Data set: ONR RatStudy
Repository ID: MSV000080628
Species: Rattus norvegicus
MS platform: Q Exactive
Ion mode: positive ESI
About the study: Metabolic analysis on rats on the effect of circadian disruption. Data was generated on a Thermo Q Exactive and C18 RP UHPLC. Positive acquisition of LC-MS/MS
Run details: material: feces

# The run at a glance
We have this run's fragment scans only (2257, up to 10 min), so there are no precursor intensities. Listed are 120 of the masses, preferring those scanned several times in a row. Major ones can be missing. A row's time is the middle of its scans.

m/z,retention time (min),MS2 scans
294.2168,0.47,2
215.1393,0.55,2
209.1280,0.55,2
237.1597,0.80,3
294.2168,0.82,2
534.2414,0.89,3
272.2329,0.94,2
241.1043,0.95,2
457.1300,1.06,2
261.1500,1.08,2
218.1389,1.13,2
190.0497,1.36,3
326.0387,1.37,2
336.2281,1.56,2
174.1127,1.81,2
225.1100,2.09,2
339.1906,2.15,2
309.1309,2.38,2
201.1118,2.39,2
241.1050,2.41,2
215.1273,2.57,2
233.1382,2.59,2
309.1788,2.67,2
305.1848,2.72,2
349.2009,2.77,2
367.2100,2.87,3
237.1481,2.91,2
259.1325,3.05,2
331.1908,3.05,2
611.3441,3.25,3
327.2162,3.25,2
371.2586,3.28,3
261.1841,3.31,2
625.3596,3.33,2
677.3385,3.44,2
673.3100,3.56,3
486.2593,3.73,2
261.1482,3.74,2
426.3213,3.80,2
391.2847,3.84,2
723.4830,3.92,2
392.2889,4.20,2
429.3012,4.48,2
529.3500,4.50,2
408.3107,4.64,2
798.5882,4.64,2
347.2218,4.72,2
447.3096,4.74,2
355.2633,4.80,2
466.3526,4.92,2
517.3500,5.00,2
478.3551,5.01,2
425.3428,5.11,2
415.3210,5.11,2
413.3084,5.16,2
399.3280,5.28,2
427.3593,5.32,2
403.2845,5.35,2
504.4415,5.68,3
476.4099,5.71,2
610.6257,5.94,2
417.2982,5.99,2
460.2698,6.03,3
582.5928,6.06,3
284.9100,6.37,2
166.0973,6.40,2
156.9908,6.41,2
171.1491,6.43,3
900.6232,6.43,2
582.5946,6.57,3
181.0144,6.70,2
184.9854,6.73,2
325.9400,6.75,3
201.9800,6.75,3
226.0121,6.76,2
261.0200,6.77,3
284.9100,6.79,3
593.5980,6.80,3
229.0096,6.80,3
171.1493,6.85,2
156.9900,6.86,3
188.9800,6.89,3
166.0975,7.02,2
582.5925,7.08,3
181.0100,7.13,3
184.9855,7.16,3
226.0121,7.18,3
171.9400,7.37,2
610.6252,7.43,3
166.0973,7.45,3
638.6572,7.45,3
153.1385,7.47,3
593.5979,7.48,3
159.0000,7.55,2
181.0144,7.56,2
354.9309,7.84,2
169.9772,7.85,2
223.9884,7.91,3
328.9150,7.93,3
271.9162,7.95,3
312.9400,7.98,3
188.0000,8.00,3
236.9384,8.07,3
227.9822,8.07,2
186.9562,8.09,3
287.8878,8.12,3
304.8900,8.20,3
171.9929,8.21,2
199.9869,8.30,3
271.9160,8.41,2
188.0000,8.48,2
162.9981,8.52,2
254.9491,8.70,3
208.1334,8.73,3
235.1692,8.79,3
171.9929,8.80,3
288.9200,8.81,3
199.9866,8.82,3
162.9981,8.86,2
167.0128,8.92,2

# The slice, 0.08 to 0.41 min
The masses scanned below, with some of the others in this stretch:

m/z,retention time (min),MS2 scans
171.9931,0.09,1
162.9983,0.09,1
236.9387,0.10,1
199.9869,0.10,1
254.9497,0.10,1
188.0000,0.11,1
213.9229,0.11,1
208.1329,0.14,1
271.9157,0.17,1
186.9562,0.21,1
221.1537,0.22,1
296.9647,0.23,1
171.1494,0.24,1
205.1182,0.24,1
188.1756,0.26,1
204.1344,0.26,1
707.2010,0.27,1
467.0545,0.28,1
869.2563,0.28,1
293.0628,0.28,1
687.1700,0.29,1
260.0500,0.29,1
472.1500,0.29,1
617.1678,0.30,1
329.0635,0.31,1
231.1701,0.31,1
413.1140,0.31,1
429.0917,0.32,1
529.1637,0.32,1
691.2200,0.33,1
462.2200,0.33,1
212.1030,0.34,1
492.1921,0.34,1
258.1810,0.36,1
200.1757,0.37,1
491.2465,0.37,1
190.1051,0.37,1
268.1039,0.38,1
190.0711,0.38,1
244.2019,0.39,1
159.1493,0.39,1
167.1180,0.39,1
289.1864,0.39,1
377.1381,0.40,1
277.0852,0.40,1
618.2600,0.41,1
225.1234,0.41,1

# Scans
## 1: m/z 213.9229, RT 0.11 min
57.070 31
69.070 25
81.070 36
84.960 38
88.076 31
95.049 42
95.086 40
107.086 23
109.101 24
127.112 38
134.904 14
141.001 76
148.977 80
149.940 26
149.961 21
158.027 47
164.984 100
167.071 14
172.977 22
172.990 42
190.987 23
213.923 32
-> Not annotated.

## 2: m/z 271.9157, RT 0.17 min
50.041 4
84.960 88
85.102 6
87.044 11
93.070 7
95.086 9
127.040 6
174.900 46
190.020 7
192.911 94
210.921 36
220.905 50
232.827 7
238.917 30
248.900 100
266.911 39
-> Likely inorganic or metal-containing ion.

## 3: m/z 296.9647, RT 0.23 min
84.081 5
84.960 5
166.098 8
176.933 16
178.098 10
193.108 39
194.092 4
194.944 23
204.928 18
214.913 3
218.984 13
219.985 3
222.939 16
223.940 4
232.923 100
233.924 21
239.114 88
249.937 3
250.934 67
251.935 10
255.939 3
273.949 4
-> Likely inorganic or metal-containing ion.

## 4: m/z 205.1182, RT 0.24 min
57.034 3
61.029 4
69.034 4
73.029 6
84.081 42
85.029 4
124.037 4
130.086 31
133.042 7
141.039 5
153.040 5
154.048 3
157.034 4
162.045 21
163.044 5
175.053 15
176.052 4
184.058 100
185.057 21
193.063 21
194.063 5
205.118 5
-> Ion formula probably C8H17N2O4+. Much of the strong signal is not assigned to this ion.

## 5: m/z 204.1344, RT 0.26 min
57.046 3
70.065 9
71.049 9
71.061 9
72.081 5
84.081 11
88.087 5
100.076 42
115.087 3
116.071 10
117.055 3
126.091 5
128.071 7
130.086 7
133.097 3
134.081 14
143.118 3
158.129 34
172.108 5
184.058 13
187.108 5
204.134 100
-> C8H18N3O3+; most likely C8H17N3O3 as [M+H]+. No structure assigned.
Annotated peaks: 204.134 = C8H18N3O3+ (precursor); 187.108 = C8H15N2O3+ (loss of NH3); 172.108 = C7H14N3O2+ (loss of CH4O); 158.129 = C7H16N3O+ (loss of CH2O2); 143.118 = C7H15N2O+ (loss of CH3NO2); 134.081 = C5H12NO3+ (loss of C3H6N2); 133.097 = C5H13N2O2+ (loss of C3H5NO); 130.086 = C6H12NO2+ (loss of C2H6N2O); 128.071 = C6H10NO2+ (loss of C2H8N2O); 126.091 = C7H12NO+ (loss of CH6N2O2); 117.055 = C5H9O3+ (loss of C3H9N3); 116.071 = C5H10NO2+ (loss of C3H8N2O); 115.087 = C5H11N2O+ (loss of C3H7NO2); 100.076 = C5H10NO+; 88.087 = C3H10N3+; 84.081 = C5H10N+; 72.081 = C4H10N+; 71.061 = C3H7N2+; 71.049 = C4H7O+; 70.065 = C4H8N+

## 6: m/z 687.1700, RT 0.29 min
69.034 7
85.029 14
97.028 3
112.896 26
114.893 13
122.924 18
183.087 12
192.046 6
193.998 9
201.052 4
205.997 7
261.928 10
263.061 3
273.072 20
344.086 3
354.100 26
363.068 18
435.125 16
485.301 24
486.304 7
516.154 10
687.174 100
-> Fragments with one fitting formula: 85.029 C4H5O2+.

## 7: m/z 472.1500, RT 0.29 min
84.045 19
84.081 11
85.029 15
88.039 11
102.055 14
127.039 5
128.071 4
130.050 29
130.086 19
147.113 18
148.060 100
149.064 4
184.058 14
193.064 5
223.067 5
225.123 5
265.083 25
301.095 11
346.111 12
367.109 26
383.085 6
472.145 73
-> Fragments with one fitting formula: 130.050 C5H8NO3+, 102.055 C4H8NO2+, 88.039 C3H6NO2+, 85.029 C4H5O2+, 84.081 C5H10N+, 84.045 C4H6NO+.

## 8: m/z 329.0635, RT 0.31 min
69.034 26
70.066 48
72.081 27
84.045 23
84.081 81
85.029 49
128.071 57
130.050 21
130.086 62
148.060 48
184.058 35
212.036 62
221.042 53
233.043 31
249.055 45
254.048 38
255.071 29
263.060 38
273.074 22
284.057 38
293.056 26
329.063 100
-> Fragments with one fitting formula: 130.050 C5H8NO3+, 85.029 C4H5O2+, 84.081 C5H10N+, 84.045 C4H6NO+, 72.081 C4H10N+, 70.066 C4H8N+, 69.034 C4H5O+.

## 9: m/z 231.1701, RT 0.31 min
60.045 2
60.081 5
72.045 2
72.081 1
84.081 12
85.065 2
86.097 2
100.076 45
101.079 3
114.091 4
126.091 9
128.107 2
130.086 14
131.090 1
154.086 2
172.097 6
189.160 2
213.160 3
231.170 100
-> Ion formula C11H23N2O3+; adduct and structure open. Class: Carboxylic acids and derivatives.
Annotated peaks: 231.170 = C11H23N2O3+ (precursor); 213.160 = C11H21N2O2+ (loss of H2O); 189.160 = C9H21N2O2+ (loss of C2H2O); 172.097 = C8H14NO3+ (loss of C3H9N); 154.086 = C8H12NO2+; 130.086 = C6H12NO2+; 128.107 = C7H14NO+; 126.091 = C7H12NO+; 114.091 = C6H12NO+; 100.076 = C5H10NO+; 86.097 = C5H12N+; 84.081 = C5H10N+; 60.081 = C3H10N+; 60.045 = C2H6NO+
Ranked candidates: 2-acetamido-6-(propylamino)hexanoic acid, CCCNCCCCC(NC(C)=O)C(=O)O as [M+H]+ (0.09); (5-acetamido-5-carboxypentyl)-trimethylazanium, CC(=O)NC(CCCC[N+](C)(C)C)C(=O)O as [M]+ (0.08); not listed (0.83)

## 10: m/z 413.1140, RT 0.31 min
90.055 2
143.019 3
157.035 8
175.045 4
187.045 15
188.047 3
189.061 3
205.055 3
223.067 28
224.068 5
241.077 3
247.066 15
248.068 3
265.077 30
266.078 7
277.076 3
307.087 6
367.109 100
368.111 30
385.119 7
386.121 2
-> Losses from the precursor: CH2O2 to 367.109. Formula candidates: C19H20F3N2O3S+, score 0.10.

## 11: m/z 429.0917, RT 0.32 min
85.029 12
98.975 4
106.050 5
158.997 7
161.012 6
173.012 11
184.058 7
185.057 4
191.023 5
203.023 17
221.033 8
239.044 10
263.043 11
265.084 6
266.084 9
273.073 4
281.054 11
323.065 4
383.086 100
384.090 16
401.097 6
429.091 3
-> Losses from the precursor: CH2O2 to 383.086. Fragments with one fitting formula: 85.029 C4H5O2+.

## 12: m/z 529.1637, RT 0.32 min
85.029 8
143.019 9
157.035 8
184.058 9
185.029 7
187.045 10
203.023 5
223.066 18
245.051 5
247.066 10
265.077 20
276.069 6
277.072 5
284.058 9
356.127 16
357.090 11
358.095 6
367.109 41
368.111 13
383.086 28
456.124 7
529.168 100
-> Losses from the precursor: C6H10O5 to 367.109. Fragments with one fitting formula: 85.029 C4H5O2+.

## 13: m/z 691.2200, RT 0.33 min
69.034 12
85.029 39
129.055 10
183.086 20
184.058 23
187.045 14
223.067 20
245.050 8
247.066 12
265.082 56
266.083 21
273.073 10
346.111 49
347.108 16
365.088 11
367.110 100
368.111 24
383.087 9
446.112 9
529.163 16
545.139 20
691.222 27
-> Ion formula probably C31H40NaO16+.
Annotated peaks: 691.222 = C31H40NaO16+ (precursor); 365.088 = C17H17O9+; 273.073 = C13H14NaO5+; 265.082 = C15H14NaO3+; 247.066 = C6H15O10+; 245.050 = C6H13O10+; 187.045 = C4H11O8+; 183.086 = C6H15O6+; 129.055 = C6H9O3+; 85.029 = C4H5O2+; 69.034 = C4H5O+

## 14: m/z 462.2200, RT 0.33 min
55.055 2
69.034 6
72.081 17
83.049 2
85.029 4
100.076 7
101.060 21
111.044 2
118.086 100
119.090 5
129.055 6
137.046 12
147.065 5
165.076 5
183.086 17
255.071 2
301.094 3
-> Ion formula probably C18H32N5O9+. A better scan would help confirm this.
Annotated peaks: 165.076 = C6H13O5+; 147.065 = C6H11O4+; 137.046 = C5H5N4O+; 129.055 = C6H9O3+; 118.086 = C5H12NO2+; 101.060 = C5H9O2+; 100.076 = C5H10NO+; 72.081 = C4H10N+; 69.034 = C4H5O+

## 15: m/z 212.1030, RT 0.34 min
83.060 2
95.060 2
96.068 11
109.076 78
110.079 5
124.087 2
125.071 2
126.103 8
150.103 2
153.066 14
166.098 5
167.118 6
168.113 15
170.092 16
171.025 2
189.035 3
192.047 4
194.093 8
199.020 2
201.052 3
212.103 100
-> Tentatively N-Acetyl-3-methylhistidine, CC(=O)NC(Cc1cncn1C)C(=O)O (C9H13N3O3, [M+H]+).
Annotated peaks: 212.103 = C9H14N3O3+ (precursor); 194.093 = C9H12N3O2+ (loss of H2O); 170.092 = C7H12N3O2+ (loss of C2H2O); 168.113 = C8H14N3O+ (loss of CO2); 166.098 = C8H12N3O+ (loss of CH2O2); 153.066 = C7H9N2O2+ (loss of C2H5NO); 126.103 = C6H12N3+ (loss of C3H2O3); 109.076 = C6H9N2+
Ranked candidates for C9H13N3O3 [M+H]+: N-Acetyl-3-methylhistidine, CC(=O)NC(Cc1cncn1C)C(=O)O (0.70); N-Acetyl-1-methyl-histidine, CC(=O)NC(Cc1cn(C)cn1)C(=O)O (0.07); not listed (0.23)

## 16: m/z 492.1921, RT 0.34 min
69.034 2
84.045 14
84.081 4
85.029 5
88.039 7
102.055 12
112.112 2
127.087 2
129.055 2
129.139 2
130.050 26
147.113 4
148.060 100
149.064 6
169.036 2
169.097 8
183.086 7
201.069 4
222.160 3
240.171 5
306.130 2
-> Fragments with one fitting formula: 130.050 C5H8NO3+, 102.055 C4H8NO2+, 88.039 C3H6NO2+, 84.045 C4H6NO+.

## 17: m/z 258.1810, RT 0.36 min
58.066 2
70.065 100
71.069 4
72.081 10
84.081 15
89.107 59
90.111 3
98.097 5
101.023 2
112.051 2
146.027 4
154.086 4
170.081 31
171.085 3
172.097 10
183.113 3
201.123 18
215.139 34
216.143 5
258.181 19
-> Ion formula probably C12H24N3O3+.
Annotated peaks: 258.181 = C12H24N3O3+ (precursor); 215.139 = C10H19N2O3+ (loss of C2H5N); 201.123 = C9H17N2O3+ (loss of C3H7N); 172.097 = C8H14NO3+ (loss of C4H10N2); 170.081 = C8H12NO3+ (loss of C4H12N2); 154.086 = C8H12NO2+; 98.097 = C6H12N+; 89.107 = C4H13N2+; 84.081 = C5H10N+; 72.081 = C4H10N+; 70.065 = C4H8N+

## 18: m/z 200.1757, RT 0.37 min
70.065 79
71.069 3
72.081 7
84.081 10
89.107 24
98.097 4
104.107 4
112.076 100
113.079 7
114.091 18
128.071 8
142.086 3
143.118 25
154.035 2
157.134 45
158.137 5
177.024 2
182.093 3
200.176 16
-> C10H22N3O+; most likely C10H21N3O as [M+H]+. No structure assigned.
Annotated peaks: 200.176 = C10H22N3O+ (precursor); 157.134 = C8H17N2O+ (loss of C2H5N); 143.118 = C7H15N2O+ (loss of C3H7N); 114.091 = C6H12NO+ (loss of C4H10N2); 112.076 = C6H10NO+ (loss of C4H12N2); 104.107 = C5H14NO+ (loss of C5H8N2); 89.107 = C4H13N2+; 84.081 = C5H10N+; 72.081 = C4H10N+; 70.065 = C4H8N+

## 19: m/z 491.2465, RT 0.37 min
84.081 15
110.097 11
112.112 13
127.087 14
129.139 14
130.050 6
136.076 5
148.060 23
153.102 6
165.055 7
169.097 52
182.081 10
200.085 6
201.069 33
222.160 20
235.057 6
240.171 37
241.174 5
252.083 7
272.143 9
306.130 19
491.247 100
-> Fragments with one fitting formula: 130.050 C5H8NO3+, 129.139 C7H17N2+, 112.112 C7H14N+, 110.097 C7H12N+, 84.081 C5H10N+.

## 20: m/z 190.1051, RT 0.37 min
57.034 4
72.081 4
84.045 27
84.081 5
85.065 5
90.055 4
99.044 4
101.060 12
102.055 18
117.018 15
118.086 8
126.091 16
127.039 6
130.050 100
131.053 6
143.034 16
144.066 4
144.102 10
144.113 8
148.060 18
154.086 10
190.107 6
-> Ion formula C8H16NO4+; adduct and structure open. Class: Carboxylic acids and derivatives.
Annotated peaks: 190.107 = C8H16NO4+ (precursor); 154.086 = C8H12NO2+ (loss of 2 H2O); 148.060 = C5H10NO4+ (loss of C3H6); 144.102 = C7H14NO2+ (loss of CH2O2); 130.050 = C5H8NO3+ (loss of C3H8O); 127.039 = C6H7O3+; 126.091 = C7H12NO+ (loss of CH2O2 + H2O); 118.086 = C5H12NO2+ (loss of C3H4O2); 117.018 = C4H5O4+ (loss of C4H11N); 102.055 = C4H8NO2+ (loss of C4H8O2); 101.060 = C5H9O2+ (loss of C3H7NO2); 85.065 = C5H9O+; 84.081 = C5H10N+; 84.045 = C4H6NO+; 72.081 = C4H10N+

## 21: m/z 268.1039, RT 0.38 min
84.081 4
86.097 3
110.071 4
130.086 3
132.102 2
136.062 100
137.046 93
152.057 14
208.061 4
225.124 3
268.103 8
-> [M+H]+ of C10H13N5O4, probably Adenosine, Nc1ncnc2c1ncn2C1OC(CO)C(O)C1O. Class: Purine nucleosides.
Annotated peaks: 268.103 = C10H14N5O4+ (precursor); 152.057 = C5H6N5O+; 137.046 = C5H5N4O+; 136.062 = C5H6N5+ protonated adenine; 110.071 = C5H8N3+
Ranked candidates for C10H13N5O4 [M+H]+: Adenosine, Nc1ncnc2c1ncn2C1OC(CO)C(O)C1O (0.79); not listed (0.21)

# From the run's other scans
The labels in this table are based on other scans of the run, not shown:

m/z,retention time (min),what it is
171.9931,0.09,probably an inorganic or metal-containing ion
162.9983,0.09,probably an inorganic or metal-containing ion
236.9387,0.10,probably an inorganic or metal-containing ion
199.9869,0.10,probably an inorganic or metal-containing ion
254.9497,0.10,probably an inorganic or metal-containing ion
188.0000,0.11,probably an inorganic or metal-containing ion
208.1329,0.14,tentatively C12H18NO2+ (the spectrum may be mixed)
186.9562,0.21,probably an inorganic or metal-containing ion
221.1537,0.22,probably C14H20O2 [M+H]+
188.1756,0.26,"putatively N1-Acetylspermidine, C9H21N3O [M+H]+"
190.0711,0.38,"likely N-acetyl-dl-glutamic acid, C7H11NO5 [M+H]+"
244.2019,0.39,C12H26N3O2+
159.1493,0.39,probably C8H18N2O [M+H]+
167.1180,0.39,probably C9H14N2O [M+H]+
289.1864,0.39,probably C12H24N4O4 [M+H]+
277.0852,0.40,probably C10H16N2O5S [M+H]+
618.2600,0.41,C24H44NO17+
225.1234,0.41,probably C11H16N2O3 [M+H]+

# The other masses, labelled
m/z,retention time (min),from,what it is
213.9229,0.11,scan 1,unknown
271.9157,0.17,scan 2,probably an inorganic or metal-containing ion
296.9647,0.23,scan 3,probably an inorganic or metal-containing ion
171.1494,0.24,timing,probably [M+H-NH3]+ of the molecule that gives 188.1756 (putatively N1-Acetylspermidine)
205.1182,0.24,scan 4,tentatively C8H17N2O4+ (the spectrum may be mixed)
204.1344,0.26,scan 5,probably C8H17N3O3 [M+H]+
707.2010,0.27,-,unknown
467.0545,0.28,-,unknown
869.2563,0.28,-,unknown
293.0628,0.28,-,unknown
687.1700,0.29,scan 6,unknown
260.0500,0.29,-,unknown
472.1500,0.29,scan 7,unknown
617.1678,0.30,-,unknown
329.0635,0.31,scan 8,unknown
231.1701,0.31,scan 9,C11H23N2O3+
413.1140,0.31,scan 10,unknown
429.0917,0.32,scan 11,unknown
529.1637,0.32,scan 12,unknown
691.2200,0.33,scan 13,tentatively C31H40NaO16+
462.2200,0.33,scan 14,tentatively C18H32N5O9+
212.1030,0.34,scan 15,"tentatively N-Acetyl-3-methylhistidine, C9H13N3O3 [M+H]+"
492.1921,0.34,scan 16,unknown
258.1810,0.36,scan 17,tentatively C12H24N3O3+
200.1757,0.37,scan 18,probably C10H21N3O [M+H]+
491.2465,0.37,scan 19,unknown
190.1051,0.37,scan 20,C8H16NO4+
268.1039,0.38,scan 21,"likely Adenosine, C10H13N5O4 [M+H]+"
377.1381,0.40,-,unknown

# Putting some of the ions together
- At 0.26 min, 2 masses probably come from one molecule, putatively N1-Acetylspermidine (C9H21N3O): 188.1756 [M+H]+ and 171.1494 [M+H-NH3]+.